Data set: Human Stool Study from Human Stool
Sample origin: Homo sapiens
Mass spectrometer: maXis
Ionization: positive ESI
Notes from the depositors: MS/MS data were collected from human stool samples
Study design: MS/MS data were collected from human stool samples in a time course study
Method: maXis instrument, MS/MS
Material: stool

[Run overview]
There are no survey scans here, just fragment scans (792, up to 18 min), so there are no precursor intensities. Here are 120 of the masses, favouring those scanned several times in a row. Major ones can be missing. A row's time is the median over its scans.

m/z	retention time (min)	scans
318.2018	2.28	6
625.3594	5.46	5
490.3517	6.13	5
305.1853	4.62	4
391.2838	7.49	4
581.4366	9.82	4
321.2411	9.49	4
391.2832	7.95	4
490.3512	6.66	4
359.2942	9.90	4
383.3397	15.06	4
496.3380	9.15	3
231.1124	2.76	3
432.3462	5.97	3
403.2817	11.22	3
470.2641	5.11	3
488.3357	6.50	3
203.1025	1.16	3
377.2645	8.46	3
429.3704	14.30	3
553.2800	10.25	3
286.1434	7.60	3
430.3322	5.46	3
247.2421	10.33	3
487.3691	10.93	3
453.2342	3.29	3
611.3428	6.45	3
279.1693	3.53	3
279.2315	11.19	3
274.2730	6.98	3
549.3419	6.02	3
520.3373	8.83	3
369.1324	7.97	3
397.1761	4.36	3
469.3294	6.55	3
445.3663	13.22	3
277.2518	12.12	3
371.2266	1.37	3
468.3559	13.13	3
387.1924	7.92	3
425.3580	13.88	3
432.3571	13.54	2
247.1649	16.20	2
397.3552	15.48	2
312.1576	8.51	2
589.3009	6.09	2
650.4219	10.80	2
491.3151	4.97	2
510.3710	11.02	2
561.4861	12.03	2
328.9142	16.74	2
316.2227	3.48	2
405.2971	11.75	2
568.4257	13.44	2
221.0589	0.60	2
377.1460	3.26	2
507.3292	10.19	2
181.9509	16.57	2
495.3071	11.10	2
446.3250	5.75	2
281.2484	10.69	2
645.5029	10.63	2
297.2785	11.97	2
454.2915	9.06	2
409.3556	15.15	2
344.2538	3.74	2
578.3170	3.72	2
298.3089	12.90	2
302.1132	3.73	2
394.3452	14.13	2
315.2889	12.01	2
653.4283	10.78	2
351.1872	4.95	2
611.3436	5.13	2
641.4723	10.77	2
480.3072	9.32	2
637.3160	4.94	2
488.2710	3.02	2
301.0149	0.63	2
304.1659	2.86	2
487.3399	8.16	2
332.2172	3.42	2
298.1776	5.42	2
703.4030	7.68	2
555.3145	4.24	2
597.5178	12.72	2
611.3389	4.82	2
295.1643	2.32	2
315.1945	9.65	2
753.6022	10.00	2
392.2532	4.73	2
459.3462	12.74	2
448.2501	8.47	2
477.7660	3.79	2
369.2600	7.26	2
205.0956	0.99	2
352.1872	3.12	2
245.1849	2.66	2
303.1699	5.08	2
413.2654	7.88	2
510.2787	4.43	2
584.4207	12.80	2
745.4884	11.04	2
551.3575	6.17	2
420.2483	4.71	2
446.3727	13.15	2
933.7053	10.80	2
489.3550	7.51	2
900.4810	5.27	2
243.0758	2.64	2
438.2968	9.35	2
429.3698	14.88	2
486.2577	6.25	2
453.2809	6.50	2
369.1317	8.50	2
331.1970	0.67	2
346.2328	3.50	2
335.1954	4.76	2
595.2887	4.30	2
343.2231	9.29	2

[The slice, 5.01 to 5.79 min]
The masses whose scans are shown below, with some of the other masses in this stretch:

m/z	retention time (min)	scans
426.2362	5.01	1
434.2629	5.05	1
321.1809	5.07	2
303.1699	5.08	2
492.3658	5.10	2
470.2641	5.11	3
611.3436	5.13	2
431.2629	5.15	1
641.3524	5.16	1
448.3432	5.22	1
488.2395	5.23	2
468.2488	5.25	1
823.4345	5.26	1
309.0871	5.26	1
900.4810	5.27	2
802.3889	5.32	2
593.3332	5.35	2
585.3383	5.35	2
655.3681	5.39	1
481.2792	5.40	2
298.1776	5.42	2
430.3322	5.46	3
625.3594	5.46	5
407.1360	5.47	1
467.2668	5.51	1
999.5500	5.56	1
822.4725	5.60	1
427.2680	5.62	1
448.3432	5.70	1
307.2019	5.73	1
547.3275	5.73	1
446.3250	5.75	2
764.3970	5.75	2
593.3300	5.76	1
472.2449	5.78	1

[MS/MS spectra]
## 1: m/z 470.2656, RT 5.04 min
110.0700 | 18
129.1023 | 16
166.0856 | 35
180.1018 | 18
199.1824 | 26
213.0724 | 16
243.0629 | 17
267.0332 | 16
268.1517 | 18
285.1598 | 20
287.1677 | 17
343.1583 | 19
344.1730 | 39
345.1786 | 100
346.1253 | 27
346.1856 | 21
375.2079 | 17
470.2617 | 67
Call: Unassigned.

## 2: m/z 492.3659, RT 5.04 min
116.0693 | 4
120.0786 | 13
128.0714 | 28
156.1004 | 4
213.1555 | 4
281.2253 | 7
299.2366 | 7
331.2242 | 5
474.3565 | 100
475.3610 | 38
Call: Ion C29H50NO5+, likely [M+H]+ of C29H49NO5; structure open. Estimated probability 0.86.
Peak assignments:
- 128.0714: C6H10NO2+
- 299.2366: C21H31O+
- 474.3565: C29H48NO4+ loss of H2O

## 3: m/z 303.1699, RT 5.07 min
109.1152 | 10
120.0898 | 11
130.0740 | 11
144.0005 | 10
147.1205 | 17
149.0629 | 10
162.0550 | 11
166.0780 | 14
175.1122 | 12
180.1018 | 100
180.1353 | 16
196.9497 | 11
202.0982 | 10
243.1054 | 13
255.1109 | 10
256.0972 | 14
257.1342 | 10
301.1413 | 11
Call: Ion C17H23N2O3+, likely [M+H]+ of C17H22N2O3; structure open. A better scan would help confirm this. Estimated probability 0.78.
Peak assignments:
- 162.0550: C9H8NO2+
- 166.0780: C13H10+•
- 175.1122: C12H15O+
- 180.1018: C10H14NO2+
- 202.0982: C13H14O2+•

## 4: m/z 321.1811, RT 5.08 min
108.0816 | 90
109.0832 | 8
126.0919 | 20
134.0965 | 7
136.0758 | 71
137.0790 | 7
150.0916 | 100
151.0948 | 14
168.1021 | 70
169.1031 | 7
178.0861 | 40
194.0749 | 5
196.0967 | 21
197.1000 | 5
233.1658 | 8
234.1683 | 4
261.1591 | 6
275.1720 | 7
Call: Ion C17H25N2O4+, likely [M+H]+ of C17H24N2O4; structure open. Estimated probability 0.89.
Peak assignments:
- 108.0816: C7H10N+
- 126.0919: C7H12NO+
- 134.0965: C9H12N+
- 136.0758: C8H10NO+
- 150.0916: C9H12NO+
- 168.1021: C9H14NO2+
- 178.0861: C10H12NO2+
- 196.0967: C10H14NO3+
- 233.1658: C14H21N2O+ loss of C3H4O3
- 261.1591: C15H21N2O2+ loss of C2H4O2

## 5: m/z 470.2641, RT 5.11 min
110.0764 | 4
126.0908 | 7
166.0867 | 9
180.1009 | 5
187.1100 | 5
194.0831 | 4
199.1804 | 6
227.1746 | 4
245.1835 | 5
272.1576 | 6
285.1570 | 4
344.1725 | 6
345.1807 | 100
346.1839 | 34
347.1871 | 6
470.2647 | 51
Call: Ion formula probably C26H36N3O5+. May be an in-source fragment. Estimated probability 0.86.
Peak assignments:
- 126.0908: C7H12NO+
- 166.0867: C9H12NO2+
- 199.1804: C11H23N2O+
- 227.1746: C12H23N2O2+
- 345.1807: C19H25N2O4+
- 470.2647: C26H36N3O5+ precursor

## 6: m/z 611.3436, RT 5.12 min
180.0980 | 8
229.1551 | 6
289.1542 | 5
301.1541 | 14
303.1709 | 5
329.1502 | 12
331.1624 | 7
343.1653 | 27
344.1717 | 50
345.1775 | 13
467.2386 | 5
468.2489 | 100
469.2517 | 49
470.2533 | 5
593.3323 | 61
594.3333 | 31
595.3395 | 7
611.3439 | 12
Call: Ion C33H47N4O7+, likely [M+H]+ of C33H46N4O7; structure open. Estimated probability 0.97. Likely class: Tetrapyrroles and derivatives.
Ranked candidates for C33H46N4O7 [M+H]+:
- CCC1C(C=C2NC(Cc3[nH]c(CC4NC(=O)C(C(C)O)=C4C)c(C)c3CCC(=O)O)=C(CCC(=O)O)C2C)NC(=O)C1C 0.06
- CC=C1C(O)NC(Cc2[nH]c(C=c3[nH]c(=C(O)C4NC(=O)C(C)C4CC)c(C)c3CCC(=O)O)c(CCC(=O)O)c2C)C1C 0.06
- none of these 0.88
Peak assignments:
- 180.0980: C5H14N3O4+
- 229.1551: C11H21N2O3+
- 289.1542: C16H21N2O3+
- 301.1541: C17H21N2O3+
- 303.1709: C17H23N2O3+
- 329.1502: C18H21N2O4+
- 331.1624: C13H23N4O6+
- 343.1653: C19H23N2O4+
- 344.1717: C16H26NO7+
- 468.2489: C26H34N3O5+
- 593.3323: C33H45N4O6+ loss of H2O
- 611.3439: C33H47N4O7+ precursor

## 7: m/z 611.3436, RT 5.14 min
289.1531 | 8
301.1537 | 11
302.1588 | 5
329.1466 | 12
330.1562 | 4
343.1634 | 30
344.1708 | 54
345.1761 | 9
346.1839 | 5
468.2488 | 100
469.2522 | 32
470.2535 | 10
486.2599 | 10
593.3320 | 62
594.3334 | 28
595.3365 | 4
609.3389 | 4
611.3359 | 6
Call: Ion C33H47N4O7+, likely [M+H]+ of C33H46N4O7; structure open. Estimated probability 0.98. Likely class: Tetrapyrroles and derivatives.
Ranked candidates for C33H46N4O7 [M+H]+:
- CCC1C(C=C2NC(Cc3[nH]c(CC4NC(=O)C(C(C)O)=C4C)c(C)c3CCC(=O)O)=C(CCC(=O)O)C2C)NC(=O)C1C 0.06
- CC=C1C(O)NC(Cc2[nH]c(C=c3[nH]c(=C(O)C4NC(=O)C(C)C4CC)c(C)c3CCC(=O)O)c(CCC(=O)O)c2C)C1C 0.06
- none of these 0.88
Peak assignments:
- 301.1537: C17H21N2O3+
- 329.1466: C13H21N4O6+
- 330.1562: C15H24NO7+
- 344.1708: C16H26NO7+
- 468.2488: C26H34N3O5+
- 486.2599: C26H36N3O6+
- 593.3320: C33H45N4O6+ loss of H2O

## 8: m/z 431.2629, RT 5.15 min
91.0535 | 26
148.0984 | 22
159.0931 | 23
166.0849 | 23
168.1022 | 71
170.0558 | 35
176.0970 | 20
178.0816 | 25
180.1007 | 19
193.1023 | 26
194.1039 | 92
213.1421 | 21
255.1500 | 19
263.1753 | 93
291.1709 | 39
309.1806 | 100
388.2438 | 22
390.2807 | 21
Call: Low-mass fragments fit 170.0558 C6H8N3O3+, 91.0535 C7H7+.

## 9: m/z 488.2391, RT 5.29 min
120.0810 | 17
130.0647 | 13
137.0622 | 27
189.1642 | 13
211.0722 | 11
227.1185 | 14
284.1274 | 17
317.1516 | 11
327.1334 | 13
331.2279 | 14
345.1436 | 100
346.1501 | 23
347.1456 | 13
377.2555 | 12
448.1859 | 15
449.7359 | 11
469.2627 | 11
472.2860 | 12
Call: Low-mass fragments fit 130.0647 C9H8N+, 120.0810 C8H10N+.

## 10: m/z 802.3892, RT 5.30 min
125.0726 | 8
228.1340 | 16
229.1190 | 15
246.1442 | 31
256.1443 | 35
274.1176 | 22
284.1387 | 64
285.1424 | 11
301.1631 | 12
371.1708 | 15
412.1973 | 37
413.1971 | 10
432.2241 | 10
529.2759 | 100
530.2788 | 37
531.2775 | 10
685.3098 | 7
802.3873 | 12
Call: Ion C40H52N9O9+, likely [M+H]+ of C40H51N9O9; structure open. Estimated probability 0.92. Likely class: Carboxylic acids and derivatives.
Ranked candidates for C40H51N9O9 [M+H]+:
- CC(C)C(NC(=O)C(CCC(N)=O)NC(=O)C(Cc1c[nH]c2ccccc12)NC(=O)C1CCCN1C(=O)C(Cc1c[nH]c2ccccc12)NC(=O)C(N)CO)C(=O)O (in silico) 0.18
- none of these 0.82
Peak assignments:
- 228.1340: C10H18N3O3+
- 246.1442: C10H20N3O4+
- 256.1443: C15H18N3O+
- 284.1387: C16H18N3O2+
- 802.3873: C40H52N9O9+ precursor

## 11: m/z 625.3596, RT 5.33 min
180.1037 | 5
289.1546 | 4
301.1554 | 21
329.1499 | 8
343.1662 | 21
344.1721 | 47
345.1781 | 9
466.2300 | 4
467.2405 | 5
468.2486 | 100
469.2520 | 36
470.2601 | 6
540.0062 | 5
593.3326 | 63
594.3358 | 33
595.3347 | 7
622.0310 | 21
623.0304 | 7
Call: Ion C34H49N4O7+, likely [M+H]+ of C34H48N4O7; structure open. Estimated probability 0.94.
Peak assignments:
- 289.1546: C16H21N2O3+
- 301.1554: C17H21N2O3+
- 329.1499: C18H21N2O4+
- 343.1662: C19H23N2O4+
- 344.1721: C16H26NO7+
- 468.2486: C26H34N3O5+
- 593.3326: C33H45N4O6+ loss of CH4O

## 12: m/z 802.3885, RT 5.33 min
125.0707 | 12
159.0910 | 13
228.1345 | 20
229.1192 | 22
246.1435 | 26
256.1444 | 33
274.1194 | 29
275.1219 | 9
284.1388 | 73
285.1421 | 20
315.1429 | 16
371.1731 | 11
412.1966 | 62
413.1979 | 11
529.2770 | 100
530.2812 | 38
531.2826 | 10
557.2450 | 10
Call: Ion C40H52N9O9+, likely [M+H]+ of C40H51N9O9; structure open. Estimated probability 0.92. Likely class: Carboxylic acids and derivatives.
Ranked candidates for C40H51N9O9 [M+H]+:
- CC(C)C(NC(=O)C(CCC(N)=O)NC(=O)C(Cc1c[nH]c2ccccc12)NC(=O)C1CCCN1C(=O)C(Cc1c[nH]c2ccccc12)NC(=O)C(N)CO)C(=O)O (in silico) 0.18
- none of these 0.82
Peak assignments:
- 125.0707: C6H9N2O+
- 159.0910: C10H11N2+
- 228.1345: C10H18N3O3+
- 256.1444: C15H18N3O+
- 274.1194: C14H16N3O3+
- 284.1388: C16H18N3O2+
- 557.2450: C25H33N8O7+

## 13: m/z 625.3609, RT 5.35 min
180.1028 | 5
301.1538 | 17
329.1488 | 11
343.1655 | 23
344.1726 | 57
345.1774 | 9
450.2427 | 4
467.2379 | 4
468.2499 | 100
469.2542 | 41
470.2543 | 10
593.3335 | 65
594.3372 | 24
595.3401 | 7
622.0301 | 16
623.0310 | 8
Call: Ion C34H49N4O7+, likely [M+H]+ of C34H48N4O7; structure open. Estimated probability 0.94.
Peak assignments:
- 180.1028: C10H14NO2+
- 301.1538: C17H21N2O3+
- 329.1488: C18H21N2O4+
- 343.1655: C19H23N2O4+
- 344.1726: C19H24N2O4+•
- 450.2427: C31H32NO2+
- 468.2499: C26H34N3O5+
- 593.3335: C33H45N4O6+ loss of CH4O

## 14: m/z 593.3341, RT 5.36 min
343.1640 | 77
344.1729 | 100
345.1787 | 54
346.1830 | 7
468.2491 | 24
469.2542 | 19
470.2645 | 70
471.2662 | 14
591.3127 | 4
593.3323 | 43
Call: Ion C33H45N4O6+, likely [M+H]+ of C33H44N4O6; structure open. Estimated probability 0.97. Likely class: Tetrapyrroles and derivatives.
Ranked candidates for C33H44N4O6 [M+H]+:
- Urobilinogen, CCC1=C(C)C(Cc2[nH]c(Cc3[nH]c(CC4NC(=O)C(C)=C4CC)c(C)c3CCC(=O)O)c(CCC(=O)O)c2C)NC1=O 0.49
- CCC1=C(C)C(Cc2[nH]c(Cc3[nH]c(CC4NC(=O)C(CC)=C4C)c(C)c3CCC(=O)O)c(CCC(=O)O)c2C)NC1=O 0.03
- CCC=C(C)C(Cc1[nH]c(C=C2N=C(CC3NC(=O)C(C)=C3CC)C(C)=C2CCC(=O)O)c(CCC(=O)O)c1C)NC=O 0.03
- none of these 0.45
Peak assignments:
- 343.1640: C19H23N2O4+
- 344.1729: C19H24N2O4+•
- 345.1787: C14H25N4O6+
- 468.2491: C26H34N3O5+
- 470.2645: C26H36N3O5+
- 593.3323: C33H45N4O6+ precursor

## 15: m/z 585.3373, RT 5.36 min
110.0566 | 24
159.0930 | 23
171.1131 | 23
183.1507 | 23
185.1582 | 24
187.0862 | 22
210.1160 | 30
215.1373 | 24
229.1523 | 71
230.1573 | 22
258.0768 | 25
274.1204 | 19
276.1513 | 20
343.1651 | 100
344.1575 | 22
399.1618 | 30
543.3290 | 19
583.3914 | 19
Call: Losses from the precursor: C2H2O to 543.3290.

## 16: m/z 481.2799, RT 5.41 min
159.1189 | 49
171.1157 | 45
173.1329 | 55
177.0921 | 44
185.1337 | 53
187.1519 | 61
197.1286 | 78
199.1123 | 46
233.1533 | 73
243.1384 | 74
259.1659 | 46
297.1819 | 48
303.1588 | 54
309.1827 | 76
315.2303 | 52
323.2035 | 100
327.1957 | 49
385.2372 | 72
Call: Ion formula probably C26H41O8+. A better scan would help confirm this.

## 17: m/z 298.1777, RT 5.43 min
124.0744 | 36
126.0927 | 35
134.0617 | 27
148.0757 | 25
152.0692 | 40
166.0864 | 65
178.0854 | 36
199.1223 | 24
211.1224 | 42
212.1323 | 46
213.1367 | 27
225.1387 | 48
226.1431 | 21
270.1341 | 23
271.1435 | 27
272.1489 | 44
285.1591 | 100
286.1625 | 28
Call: Unknown.

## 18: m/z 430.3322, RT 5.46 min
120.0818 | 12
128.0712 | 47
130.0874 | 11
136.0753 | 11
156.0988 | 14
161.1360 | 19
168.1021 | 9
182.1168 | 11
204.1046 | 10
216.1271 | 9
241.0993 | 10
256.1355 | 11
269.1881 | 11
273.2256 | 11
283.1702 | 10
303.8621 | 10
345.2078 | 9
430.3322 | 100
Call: Ion formula probably C27H44NO3+. A better scan would help confirm this.

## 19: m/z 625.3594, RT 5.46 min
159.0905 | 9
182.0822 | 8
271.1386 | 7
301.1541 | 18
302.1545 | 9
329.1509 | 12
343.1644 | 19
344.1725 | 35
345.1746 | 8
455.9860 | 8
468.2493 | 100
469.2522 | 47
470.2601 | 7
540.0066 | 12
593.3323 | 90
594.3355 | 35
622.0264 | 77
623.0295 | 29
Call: Ion C34H49N4O7+, likely [M+H]+ of C34H48N4O7; structure open. Estimated probability 0.91. Likely class: Tetrapyrroles and derivatives.
Peak assignments:
- 182.0822: C9H12NO3+
- 301.1541: C17H21N2O3+
- 302.1545: C21H20NO+
- 329.1509: C18H21N2O4+
- 343.1644: C19H23N2O4+
- 344.1725: C19H24N2O4+•
- 468.2493: C26H34N3O5+
- 593.3323: C33H45N4O6+ loss of CH4O

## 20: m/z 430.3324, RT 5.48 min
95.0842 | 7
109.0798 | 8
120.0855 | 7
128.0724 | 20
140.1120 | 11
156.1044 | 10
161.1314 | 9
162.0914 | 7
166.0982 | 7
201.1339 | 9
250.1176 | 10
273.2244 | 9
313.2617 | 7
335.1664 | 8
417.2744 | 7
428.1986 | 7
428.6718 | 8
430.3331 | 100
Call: Ion formula probably C27H44NO3+. A better scan would help confirm this.

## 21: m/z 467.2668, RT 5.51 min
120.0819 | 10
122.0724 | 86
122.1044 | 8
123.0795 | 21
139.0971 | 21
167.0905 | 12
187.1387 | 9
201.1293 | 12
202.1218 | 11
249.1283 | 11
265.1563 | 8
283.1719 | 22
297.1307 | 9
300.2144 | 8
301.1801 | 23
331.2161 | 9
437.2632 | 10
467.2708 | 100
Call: Low-mass fragments fit 139.0971 C6H11N4+.

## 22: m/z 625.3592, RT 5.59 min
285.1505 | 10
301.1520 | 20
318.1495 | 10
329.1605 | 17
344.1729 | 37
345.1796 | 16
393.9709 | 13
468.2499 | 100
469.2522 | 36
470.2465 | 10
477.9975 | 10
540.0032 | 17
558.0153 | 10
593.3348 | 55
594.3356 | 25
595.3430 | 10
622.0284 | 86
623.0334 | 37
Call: Ion C34H49N4O7+, likely [M+H]+ of C34H48N4O7; structure open. Estimated probability 0.89.
Peak assignments:
- 285.1505: C21H19N+•
- 318.1495: C21H20NO2+
- 344.1729: C19H24N2O4+•
- 345.1796: C19H25N2O4+
- 468.2499: C26H34N3O5+
- 470.2465: C31H34O4+•
- 593.3348: C33H45N4O6+ loss of CH4O

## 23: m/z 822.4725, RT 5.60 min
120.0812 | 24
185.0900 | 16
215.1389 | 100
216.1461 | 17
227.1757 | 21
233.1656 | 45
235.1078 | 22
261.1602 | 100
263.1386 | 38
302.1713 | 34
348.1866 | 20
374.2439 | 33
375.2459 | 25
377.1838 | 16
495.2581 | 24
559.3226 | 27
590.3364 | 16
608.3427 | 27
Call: Low-mass fragments fit 120.0812 C8H10N+.

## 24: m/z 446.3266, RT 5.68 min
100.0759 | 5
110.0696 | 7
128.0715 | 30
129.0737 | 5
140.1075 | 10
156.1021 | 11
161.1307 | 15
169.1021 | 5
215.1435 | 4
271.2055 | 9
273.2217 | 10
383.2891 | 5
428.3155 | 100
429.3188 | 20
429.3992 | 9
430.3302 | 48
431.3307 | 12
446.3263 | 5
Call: The ion is C27H44NO4+. Estimated probability 0.99. Likely class: Steroids and steroid derivatives.
Peak assignments:
- 100.0759: C5H10NO+
- 128.0715: C6H10NO2+
- 140.1075: C8H14NO+
- 156.1021: C8H14NO2+
- 169.1021: C13H13+
- 215.1435: C15H19O+
- 271.2055: C19H27O+
- 273.2217: C19H29O+
- 428.3155: C27H42NO3+ loss of H2O
- 446.3263: C27H44NO4+ precursor

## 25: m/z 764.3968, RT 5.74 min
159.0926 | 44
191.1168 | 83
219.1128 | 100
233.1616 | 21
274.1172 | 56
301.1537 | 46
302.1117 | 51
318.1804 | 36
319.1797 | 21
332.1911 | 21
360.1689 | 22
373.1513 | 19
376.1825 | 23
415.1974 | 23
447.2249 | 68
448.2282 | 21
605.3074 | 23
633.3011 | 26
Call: Ion C39H54N7O9+, likely [M+H]+ of C39H53N7O9; structure open. Estimated probability 0.91.
Peak assignments:
- 159.0926: C10H11N2+
- 191.1168: C9H13N5+•
- 219.1128: C12H15N2O2+
- 233.1616: C9H21N4O3+
- 318.1804: C17H24N3O3+
- 319.1797: C21H23N2O+
- 332.1911: C13H26N5O5+
- 447.2249: C22H31N4O6+
- 605.3074: C32H41N6O6+
- 633.3011: C33H41N6O7+

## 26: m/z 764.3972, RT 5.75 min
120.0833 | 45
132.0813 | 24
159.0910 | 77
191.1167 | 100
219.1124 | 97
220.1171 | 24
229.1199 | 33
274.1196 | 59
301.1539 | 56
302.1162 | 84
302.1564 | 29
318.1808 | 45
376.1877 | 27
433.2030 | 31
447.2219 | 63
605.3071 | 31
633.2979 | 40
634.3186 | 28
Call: Ion C39H54N7O9+, likely [M+H]+ of C39H53N7O9; structure open. Estimated probability 0.91.
Peak assignments:
- 132.0813: C9H10N+
- 159.0910: C10H11N2+
- 191.1167: C9H13N5+•
- 219.1124: C12H15N2O2+
- 229.1199: C11H13N6+
- 274.1196: C14H16N3O3+
- 301.1539: C17H21N2O3+
- 318.1808: C17H24N3O3+
- 605.3071: C32H41N6O6+
- 633.2979: C37H39N5O5+•
- 634.3186: C29H44N7O9+

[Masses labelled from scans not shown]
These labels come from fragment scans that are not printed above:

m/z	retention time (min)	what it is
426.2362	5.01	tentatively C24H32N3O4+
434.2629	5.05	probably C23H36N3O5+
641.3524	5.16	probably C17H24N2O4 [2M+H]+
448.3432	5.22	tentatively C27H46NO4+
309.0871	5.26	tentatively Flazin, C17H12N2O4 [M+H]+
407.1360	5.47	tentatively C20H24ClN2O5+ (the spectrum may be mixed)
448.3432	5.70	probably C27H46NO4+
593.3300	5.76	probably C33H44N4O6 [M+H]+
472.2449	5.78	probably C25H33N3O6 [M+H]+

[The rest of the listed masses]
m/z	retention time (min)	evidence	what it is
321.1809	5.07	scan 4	probably C17H24N2O4 [M+H]+
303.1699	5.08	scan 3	probably C17H22N2O3 [M+H]+
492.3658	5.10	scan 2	probably C29H49NO5 [M+H]+
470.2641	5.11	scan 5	tentatively C26H36N3O5+
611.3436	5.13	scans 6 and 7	probably C33H46N4O7 [M+H]+
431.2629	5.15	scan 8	no label
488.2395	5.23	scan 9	no label
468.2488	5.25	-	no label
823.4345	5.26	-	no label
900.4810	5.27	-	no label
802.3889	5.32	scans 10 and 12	probably C40H51N9O9 [M+H]+
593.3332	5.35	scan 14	probably C33H44N4O6 [M+H]+
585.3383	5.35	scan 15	no label
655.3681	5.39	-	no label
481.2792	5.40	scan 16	tentatively C26H41O8+
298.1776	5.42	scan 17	no label
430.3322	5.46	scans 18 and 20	tentatively C27H44NO3+
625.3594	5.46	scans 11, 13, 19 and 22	probably C34H48N4O7 [M+H]+
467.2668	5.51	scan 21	no label
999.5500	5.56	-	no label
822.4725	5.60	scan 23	no label
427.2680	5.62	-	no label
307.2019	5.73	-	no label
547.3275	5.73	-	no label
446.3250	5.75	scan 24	C27H44NO4+
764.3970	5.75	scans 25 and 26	probably C39H53N7O9 [M+H]+